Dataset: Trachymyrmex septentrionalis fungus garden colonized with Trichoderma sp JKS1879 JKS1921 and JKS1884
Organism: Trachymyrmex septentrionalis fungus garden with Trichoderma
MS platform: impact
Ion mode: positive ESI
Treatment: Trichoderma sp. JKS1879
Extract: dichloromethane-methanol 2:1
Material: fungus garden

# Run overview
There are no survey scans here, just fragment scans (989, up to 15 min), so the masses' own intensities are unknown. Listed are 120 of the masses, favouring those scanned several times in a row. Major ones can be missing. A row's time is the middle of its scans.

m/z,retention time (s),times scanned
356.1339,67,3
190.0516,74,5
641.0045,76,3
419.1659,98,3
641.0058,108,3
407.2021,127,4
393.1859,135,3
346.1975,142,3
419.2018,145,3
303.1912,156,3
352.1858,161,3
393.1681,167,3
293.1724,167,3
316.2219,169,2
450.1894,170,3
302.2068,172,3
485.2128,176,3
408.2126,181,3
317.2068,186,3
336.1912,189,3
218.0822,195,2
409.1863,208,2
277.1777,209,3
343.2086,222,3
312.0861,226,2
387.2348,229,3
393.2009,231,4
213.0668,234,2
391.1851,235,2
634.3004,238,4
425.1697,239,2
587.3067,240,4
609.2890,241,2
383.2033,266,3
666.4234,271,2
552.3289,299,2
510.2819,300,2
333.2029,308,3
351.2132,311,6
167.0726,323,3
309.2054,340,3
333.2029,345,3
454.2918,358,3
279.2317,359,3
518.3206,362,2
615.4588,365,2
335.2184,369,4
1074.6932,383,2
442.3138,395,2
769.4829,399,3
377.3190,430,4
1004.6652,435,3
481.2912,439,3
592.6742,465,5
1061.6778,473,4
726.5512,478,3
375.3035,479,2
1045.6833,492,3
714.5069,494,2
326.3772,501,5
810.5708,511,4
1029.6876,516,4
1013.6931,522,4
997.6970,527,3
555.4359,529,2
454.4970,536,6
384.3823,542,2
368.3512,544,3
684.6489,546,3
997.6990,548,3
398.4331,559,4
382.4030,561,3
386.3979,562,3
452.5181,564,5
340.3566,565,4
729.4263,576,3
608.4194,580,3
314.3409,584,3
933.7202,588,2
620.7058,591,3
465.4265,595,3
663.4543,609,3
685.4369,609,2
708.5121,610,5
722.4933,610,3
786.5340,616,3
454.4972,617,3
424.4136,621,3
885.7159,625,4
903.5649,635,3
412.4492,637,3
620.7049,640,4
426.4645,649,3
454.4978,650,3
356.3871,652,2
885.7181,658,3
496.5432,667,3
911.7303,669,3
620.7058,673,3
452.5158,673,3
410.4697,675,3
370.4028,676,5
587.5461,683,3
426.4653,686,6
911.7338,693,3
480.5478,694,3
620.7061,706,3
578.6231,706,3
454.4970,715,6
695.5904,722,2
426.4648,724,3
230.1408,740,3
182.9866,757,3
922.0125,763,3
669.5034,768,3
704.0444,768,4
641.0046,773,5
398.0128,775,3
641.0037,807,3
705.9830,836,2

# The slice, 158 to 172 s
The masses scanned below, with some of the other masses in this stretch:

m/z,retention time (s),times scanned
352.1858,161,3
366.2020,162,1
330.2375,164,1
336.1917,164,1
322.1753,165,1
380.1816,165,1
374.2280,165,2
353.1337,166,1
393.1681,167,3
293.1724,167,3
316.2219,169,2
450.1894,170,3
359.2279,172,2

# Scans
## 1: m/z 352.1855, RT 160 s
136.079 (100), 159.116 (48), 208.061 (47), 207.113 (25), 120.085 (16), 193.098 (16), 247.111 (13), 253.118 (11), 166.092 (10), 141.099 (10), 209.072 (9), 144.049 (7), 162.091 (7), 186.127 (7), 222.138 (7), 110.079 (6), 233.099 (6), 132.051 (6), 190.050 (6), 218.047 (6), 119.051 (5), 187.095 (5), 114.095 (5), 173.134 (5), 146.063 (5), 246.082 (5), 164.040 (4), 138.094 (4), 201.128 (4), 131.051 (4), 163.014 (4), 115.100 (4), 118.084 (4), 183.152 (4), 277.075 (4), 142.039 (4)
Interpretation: Ion formula C17H26N3O5+; adduct and structure open. A better scan would help confirm this.

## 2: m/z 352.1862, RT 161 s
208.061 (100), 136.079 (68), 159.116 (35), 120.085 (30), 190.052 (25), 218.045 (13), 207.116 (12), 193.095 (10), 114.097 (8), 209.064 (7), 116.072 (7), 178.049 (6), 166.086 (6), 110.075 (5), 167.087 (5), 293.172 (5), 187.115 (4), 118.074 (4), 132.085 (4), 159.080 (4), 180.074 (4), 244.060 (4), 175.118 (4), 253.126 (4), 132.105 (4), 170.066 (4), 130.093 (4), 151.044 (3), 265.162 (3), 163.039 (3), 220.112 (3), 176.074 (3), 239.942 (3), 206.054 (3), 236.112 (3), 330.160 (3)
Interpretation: C17H26N3O5+; most likely C17H25N3O5 as [M+H]+. No structure assigned.

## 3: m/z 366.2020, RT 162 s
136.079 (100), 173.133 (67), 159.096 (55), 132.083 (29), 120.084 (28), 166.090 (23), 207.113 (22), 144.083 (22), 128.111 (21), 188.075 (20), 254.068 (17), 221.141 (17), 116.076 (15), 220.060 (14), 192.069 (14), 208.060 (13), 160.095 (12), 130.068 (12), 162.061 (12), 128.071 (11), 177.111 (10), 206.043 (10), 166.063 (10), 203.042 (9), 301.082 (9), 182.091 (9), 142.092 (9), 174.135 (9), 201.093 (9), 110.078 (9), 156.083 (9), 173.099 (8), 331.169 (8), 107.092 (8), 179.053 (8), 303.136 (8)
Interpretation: Best ion formula, uncertain: C18H28N3O5+. Much of the strong signal is not assigned to this ion.

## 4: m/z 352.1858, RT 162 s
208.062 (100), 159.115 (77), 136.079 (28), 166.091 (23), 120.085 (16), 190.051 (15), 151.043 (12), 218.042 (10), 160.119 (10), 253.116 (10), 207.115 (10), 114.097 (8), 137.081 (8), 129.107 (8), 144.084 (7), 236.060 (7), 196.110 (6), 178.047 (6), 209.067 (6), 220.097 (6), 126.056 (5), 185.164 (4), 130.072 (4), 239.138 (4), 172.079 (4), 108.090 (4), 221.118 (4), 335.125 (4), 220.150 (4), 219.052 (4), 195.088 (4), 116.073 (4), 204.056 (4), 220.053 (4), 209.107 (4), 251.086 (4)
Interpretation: Best ion formula, uncertain: C17H26N3O5+. (p = 0.60).
Structure candidates for C17H25N3O5 [M+H]+, most likely first:
- Ser-Val-Phe, CC(C)C(NC(=O)C(N)CO)C(=O)NC(Cc1ccccc1)C(=O)O 0.04
- Val-Tyr-Ala, CC(NC(=O)C(Cc1ccc(O)cc1)NC(=O)C(N)C(C)C)C(=O)O 0.04
- CC(C)C(NC(=O)C(O)CN)C(=O)NC(Cc1ccccc1)C(=O)O 0.03
- not listed 0.89
Fragment ions:
- 220.097 = C12H14NO3+
- 208.062 = C10H10NO4+
- 207.115 = C11H15N2O2+
- 196.110 = C9H14N3O2+
- 190.051 = C10H8NO3+
- 185.164 = C10H21N2O+
- 178.047 = C4H8N3O5+
- 159.115 = C7H15N2O2+
- 126.056 = C6H8NO2+

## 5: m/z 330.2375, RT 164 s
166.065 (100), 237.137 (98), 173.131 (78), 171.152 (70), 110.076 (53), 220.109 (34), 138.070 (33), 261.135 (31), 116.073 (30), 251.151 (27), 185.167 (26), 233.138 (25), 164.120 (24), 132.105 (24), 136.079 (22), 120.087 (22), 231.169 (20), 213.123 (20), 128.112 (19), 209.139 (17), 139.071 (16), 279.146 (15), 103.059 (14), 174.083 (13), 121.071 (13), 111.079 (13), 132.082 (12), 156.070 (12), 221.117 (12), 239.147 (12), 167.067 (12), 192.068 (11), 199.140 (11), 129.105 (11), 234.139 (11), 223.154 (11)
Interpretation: Best ion formula, uncertain: C16H32N3O4+. A better scan would help confirm this.

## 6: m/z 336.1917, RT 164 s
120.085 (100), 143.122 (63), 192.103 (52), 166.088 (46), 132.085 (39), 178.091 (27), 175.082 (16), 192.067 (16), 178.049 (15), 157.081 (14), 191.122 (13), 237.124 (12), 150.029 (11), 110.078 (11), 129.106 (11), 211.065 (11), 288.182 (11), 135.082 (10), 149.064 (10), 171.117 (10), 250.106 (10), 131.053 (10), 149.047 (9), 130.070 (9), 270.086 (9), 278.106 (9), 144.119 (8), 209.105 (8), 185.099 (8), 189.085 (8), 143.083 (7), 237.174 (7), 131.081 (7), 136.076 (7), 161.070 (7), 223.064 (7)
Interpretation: C17H26N3O4+; most likely C17H25N3O4 as [M+H]+. No structure assigned. Much of the strong signal is not assigned to this ion.

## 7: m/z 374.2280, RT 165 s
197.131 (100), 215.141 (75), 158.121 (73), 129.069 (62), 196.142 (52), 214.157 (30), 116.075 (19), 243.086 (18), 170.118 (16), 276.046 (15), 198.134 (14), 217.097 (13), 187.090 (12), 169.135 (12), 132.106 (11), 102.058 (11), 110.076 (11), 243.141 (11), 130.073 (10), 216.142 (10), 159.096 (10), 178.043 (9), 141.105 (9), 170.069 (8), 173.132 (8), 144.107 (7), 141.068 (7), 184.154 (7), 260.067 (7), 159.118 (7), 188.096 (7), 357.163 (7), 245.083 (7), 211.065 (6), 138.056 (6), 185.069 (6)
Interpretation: Best ion formula, uncertain: C17H32N3O6+. A better scan would help confirm this.

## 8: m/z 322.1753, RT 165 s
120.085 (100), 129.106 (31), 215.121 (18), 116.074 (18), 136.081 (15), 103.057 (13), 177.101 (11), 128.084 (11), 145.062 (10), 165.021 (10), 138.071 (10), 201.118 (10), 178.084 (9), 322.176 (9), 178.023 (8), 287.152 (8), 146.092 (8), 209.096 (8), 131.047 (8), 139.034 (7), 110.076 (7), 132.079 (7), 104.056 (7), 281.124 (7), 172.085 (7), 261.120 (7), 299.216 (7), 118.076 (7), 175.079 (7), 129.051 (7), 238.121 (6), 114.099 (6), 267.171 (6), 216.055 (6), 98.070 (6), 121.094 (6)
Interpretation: Best ion formula, uncertain: C16H24N3O4+. A better scan would help confirm this. Much of the strong signal is not assigned to this ion.

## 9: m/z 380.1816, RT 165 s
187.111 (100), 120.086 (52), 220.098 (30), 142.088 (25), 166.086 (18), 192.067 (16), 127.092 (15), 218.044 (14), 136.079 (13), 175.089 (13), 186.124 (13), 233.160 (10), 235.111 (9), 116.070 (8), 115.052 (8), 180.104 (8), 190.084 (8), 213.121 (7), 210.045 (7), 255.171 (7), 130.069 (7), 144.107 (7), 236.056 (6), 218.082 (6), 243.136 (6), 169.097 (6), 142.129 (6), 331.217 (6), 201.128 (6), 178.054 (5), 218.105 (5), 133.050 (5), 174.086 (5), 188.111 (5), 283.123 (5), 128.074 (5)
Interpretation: Best ion formula, uncertain: C18H26N3O6+. (p = 0.58).
Structure candidates for C18H25N3O6 [M+H]+, most likely first:
- Val-Asp-Phe, CC(C)C(N)C(=O)NC(CC(=O)O)C(=O)NC(Cc1ccccc1)C(=O)O 0.20
- Asp-Val-Phe, CC(C)C(NC(=O)C(N)CC(=O)O)C(=O)NC(Cc1ccccc1)C(=O)O 0.15
- not listed 0.65
Fragment ions:
- 255.171 = C13H23N2O3+
- 243.136 = C11H19N2O4+
- 236.056 = C11H10NO5+
- 220.098 = C12H14NO3+
- 218.105 = C9H16NO5+
- 218.082 = C12H12NO3+
- 218.044 = C11H8NO4+
- 201.128 = C14H17O+
- 192.067 = C10H10NO3+
- 190.084 = C6H12N3O4+
- 187.111 = C11H13N3+•
- 186.124 = C8H16N3O2+
- 169.097 = C8H13N2O2+
- 166.086 = C9H12NO2+
- 133.050 = C5H9O4+

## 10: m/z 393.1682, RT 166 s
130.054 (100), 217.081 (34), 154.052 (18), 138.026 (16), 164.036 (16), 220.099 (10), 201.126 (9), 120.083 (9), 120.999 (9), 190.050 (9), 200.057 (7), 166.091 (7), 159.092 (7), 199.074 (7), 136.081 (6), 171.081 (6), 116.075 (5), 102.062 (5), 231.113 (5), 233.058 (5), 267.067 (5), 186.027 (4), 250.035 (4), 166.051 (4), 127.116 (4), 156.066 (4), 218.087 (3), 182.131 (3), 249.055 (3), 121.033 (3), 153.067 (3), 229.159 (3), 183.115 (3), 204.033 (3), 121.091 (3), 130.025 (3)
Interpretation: C16H29N2O7S+; most likely C16H28N2O7S as [M+H]+. No structure assigned. (p = 0.85).
Fragment ions:
- 267.067 = C8H15N2O6S+
- 231.113 = C13H15N2O2+
- 217.081 = C8H13N2O5+
- 200.057 = C8H10NO5+
- 190.050 = C10H8NO3+
- 171.081 = C12H11O+
- 166.091 = C6H16NO2S+
- 164.036 = C8H6NO3+
- 159.092 = C10H11N2+
- 154.052 = C10H6N2+•
- 138.026 = C6H6N2S+•
- 136.081 = C5H14NOS+
- 130.054 = C8H6N2+•

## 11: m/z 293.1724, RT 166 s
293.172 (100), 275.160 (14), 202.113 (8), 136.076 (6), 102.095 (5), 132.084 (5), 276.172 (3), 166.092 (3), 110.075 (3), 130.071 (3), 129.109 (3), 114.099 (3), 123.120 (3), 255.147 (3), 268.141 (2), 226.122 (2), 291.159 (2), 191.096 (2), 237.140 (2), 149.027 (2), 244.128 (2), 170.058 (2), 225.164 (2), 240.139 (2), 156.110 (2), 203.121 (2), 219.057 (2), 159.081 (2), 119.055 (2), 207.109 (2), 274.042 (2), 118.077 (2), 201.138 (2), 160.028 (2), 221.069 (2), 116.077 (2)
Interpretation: Best ion formula, uncertain: C15H26NaO4+. A better scan would help confirm this.

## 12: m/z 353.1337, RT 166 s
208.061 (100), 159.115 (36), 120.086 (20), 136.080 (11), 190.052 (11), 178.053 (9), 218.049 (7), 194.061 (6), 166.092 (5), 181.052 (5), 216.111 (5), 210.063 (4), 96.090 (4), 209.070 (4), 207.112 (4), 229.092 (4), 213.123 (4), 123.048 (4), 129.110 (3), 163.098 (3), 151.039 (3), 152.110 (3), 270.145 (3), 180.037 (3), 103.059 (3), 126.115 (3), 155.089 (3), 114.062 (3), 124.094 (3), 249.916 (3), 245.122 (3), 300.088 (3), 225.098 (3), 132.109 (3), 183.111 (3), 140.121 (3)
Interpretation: Best ion formula, uncertain: C16H21N2O7+. (p = 0.60).
Fragment ions:
- 208.061 = C10H10NO4+
- 194.061 = C13H8NO+
- 190.052 = C10H8NO3+
- 181.052 = C9H9O4+

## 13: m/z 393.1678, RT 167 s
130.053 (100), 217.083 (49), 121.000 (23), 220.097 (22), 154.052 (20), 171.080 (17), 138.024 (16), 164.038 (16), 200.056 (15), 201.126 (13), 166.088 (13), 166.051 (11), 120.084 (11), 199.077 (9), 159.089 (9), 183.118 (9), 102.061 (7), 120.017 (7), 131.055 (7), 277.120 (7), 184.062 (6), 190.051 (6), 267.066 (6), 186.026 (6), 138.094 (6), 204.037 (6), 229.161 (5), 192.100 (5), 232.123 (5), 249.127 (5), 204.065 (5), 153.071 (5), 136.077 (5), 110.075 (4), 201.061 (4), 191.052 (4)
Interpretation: C16H29N2O7S+; most likely C16H28N2O7S as [M+H]+. No structure assigned. (p = 0.85).
Fragment ions:
- 277.120 = C14H17N2O4+
- 267.066 = C8H15N2O6S+
- 249.127 = C10H21N2O3S+
- 217.083 = C8H13N2O5+
- 204.065 = C11H10NO3+
- 201.126 = C9H17N2O3+
- 200.056 = C8H10NO5+
- 190.051 = C10H8NO3+
- 184.062 = C8H10NO4+
- 183.118 = C14H15+
- 166.088 = C9H12NO2+
- 166.051 = C8H8NO3+
- 164.038 = C5H10NO3S+
- 154.052 = C10H6N2+•
- 138.024 = C6H6N2S+•
- 136.077 = C8H10NO+
- 130.053 = C8H6N2+•
- 120.084 = C5H14NS+

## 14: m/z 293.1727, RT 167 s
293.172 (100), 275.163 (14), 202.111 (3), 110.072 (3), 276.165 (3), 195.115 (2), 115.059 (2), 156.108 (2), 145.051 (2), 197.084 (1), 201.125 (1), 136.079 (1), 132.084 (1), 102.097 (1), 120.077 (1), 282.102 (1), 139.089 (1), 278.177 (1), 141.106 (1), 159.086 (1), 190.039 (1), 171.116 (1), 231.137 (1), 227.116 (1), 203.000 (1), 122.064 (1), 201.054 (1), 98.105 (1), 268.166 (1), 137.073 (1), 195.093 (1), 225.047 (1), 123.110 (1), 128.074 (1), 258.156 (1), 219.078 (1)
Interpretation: Best ion formula, uncertain: C15H26NaO4+. A better scan would help confirm this. (p = 0.82).
Fragment ions:
- 293.172 = C15H26NaO4+ (precursor)
- 275.163 = C15H24NaO3+
- 231.137 = C13H20NaO2+
- 201.125 = C12H18NaO+
- 145.051 = C6H9O4+

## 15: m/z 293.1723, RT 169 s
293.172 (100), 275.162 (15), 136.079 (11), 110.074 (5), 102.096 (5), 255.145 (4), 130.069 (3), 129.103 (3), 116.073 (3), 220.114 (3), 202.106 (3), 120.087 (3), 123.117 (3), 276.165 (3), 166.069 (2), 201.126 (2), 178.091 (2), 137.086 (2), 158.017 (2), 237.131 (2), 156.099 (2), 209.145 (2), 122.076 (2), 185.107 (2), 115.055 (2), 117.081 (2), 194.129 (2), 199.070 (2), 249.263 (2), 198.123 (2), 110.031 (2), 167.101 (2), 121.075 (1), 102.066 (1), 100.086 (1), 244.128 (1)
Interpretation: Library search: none. Ranked ion formulas (unconfirmed): C13H29N2OS2+, score 0.08. Losses from the precursor: H2O to 275.162. By mass alone: 102.066 C3H8N3O+.

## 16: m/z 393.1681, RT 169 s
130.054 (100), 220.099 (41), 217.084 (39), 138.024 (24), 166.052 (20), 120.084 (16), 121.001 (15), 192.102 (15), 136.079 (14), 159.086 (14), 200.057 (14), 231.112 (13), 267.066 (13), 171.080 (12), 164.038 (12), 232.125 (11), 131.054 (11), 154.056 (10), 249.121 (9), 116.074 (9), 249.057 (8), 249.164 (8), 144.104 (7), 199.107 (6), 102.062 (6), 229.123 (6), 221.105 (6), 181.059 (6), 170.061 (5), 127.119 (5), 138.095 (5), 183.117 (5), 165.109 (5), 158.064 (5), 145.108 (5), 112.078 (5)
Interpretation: C16H29N2O7S+; most likely C16H28N2O7S as [M+H]+. No structure assigned. (p = 0.82).
Fragment ions:
- 267.066 = C8H15N2O6S+
- 249.164 = C11H25N2O2S+
- 249.057 = C8H13N2O5S+
- 229.123 = C15H17O2+
- 217.084 = C8H13N2O5+
- 200.057 = C8H10NO5+
- 192.102 = C11H14NO2+
- 183.117 = C14H15+
- 170.061 = C11H8NO+
- 166.052 = C11H6N2+•
- 158.064 = C7H12NOS+
- 144.104 = C7H14NO2+
- 138.024 = C6H6N2S+•
- 136.079 = C5H14NOS+
- 131.054 = C6H11OS+
- 130.054 = C8H6N2+•
- 120.084 = C5H14NS+

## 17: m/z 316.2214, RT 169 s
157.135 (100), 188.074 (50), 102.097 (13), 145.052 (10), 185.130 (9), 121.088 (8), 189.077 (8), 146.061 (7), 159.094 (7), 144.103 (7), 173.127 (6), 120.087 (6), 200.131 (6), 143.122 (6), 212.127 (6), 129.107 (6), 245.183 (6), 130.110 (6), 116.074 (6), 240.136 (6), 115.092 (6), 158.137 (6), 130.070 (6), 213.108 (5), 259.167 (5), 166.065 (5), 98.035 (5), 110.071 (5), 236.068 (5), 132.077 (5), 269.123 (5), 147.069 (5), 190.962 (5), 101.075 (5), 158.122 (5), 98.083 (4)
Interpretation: Best ion formula, uncertain: C15H30N3O4+. A better scan would help confirm this. (p = 0.82).
Structure candidates for C15H29N3O4 [M+H]+, most likely first:
- Ala-Leu-Ile, CCC(C)C(NC(=O)C(CC(C)C)NC(=O)C(C)N)C(=O)O 0.07
- Ala-Ile-Ile, CCC(C)C(NC(=O)C(NC(=O)C(C)N)C(C)CC)C(=O)O 0.06
- Ala-Leu-Leu, CC(C)CC(NC(=O)C(CC(C)C)NC(=O)C(C)N)C(=O)O 0.06
- Ala-Ile-Leu, CCC(C)C(NC(=O)C(C)N)C(=O)NC(CC(C)C)C(=O)O 0.05
- not listed 0.76
Fragment ions:
- 259.167 = C12H23N2O4+
- 185.130 = C9H17N2O2+
- 157.135 = C8H17N2O+
- 146.061 = C9H8NO+
- 144.103 = C7H14NO2+
- 132.077 = C4H10N3O2+
- 110.071 = C5H8N3+
- 98.035 = C3H4N3O+

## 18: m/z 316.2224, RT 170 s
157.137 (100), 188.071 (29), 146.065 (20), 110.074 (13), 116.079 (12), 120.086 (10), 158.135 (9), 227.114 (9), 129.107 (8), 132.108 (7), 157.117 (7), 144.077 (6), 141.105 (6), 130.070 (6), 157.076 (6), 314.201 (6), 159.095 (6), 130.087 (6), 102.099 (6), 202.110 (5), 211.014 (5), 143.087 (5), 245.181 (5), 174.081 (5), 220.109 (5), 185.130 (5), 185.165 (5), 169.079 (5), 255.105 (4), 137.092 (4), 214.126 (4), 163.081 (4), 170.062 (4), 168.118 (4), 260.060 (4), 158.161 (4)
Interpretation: Best ion formula, uncertain: C15H30N3O4+. Much of the strong signal is not assigned to this ion.

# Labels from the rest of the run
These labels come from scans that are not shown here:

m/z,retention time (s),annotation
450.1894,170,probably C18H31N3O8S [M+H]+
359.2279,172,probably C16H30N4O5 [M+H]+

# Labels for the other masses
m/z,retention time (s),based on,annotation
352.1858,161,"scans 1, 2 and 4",probably C17H25N3O5 [M+H]+
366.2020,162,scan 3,tentatively C18H28N3O5+ (the spectrum may be mixed)
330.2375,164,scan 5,tentatively C16H32N3O4+
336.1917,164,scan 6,probably C17H25N3O4 [M+H]+ (the spectrum may be mixed)
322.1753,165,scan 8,tentatively C16H24N3O4+ (the spectrum may be mixed)
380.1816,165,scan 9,tentatively C18H26N3O6+
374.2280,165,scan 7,tentatively C17H32N3O6+
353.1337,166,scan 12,tentatively C16H21N2O7+
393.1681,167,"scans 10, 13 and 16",probably C16H28N2O7S [M+H]+
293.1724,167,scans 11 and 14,tentatively C15H26NaO4+
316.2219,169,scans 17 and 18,tentatively C15H30N3O4+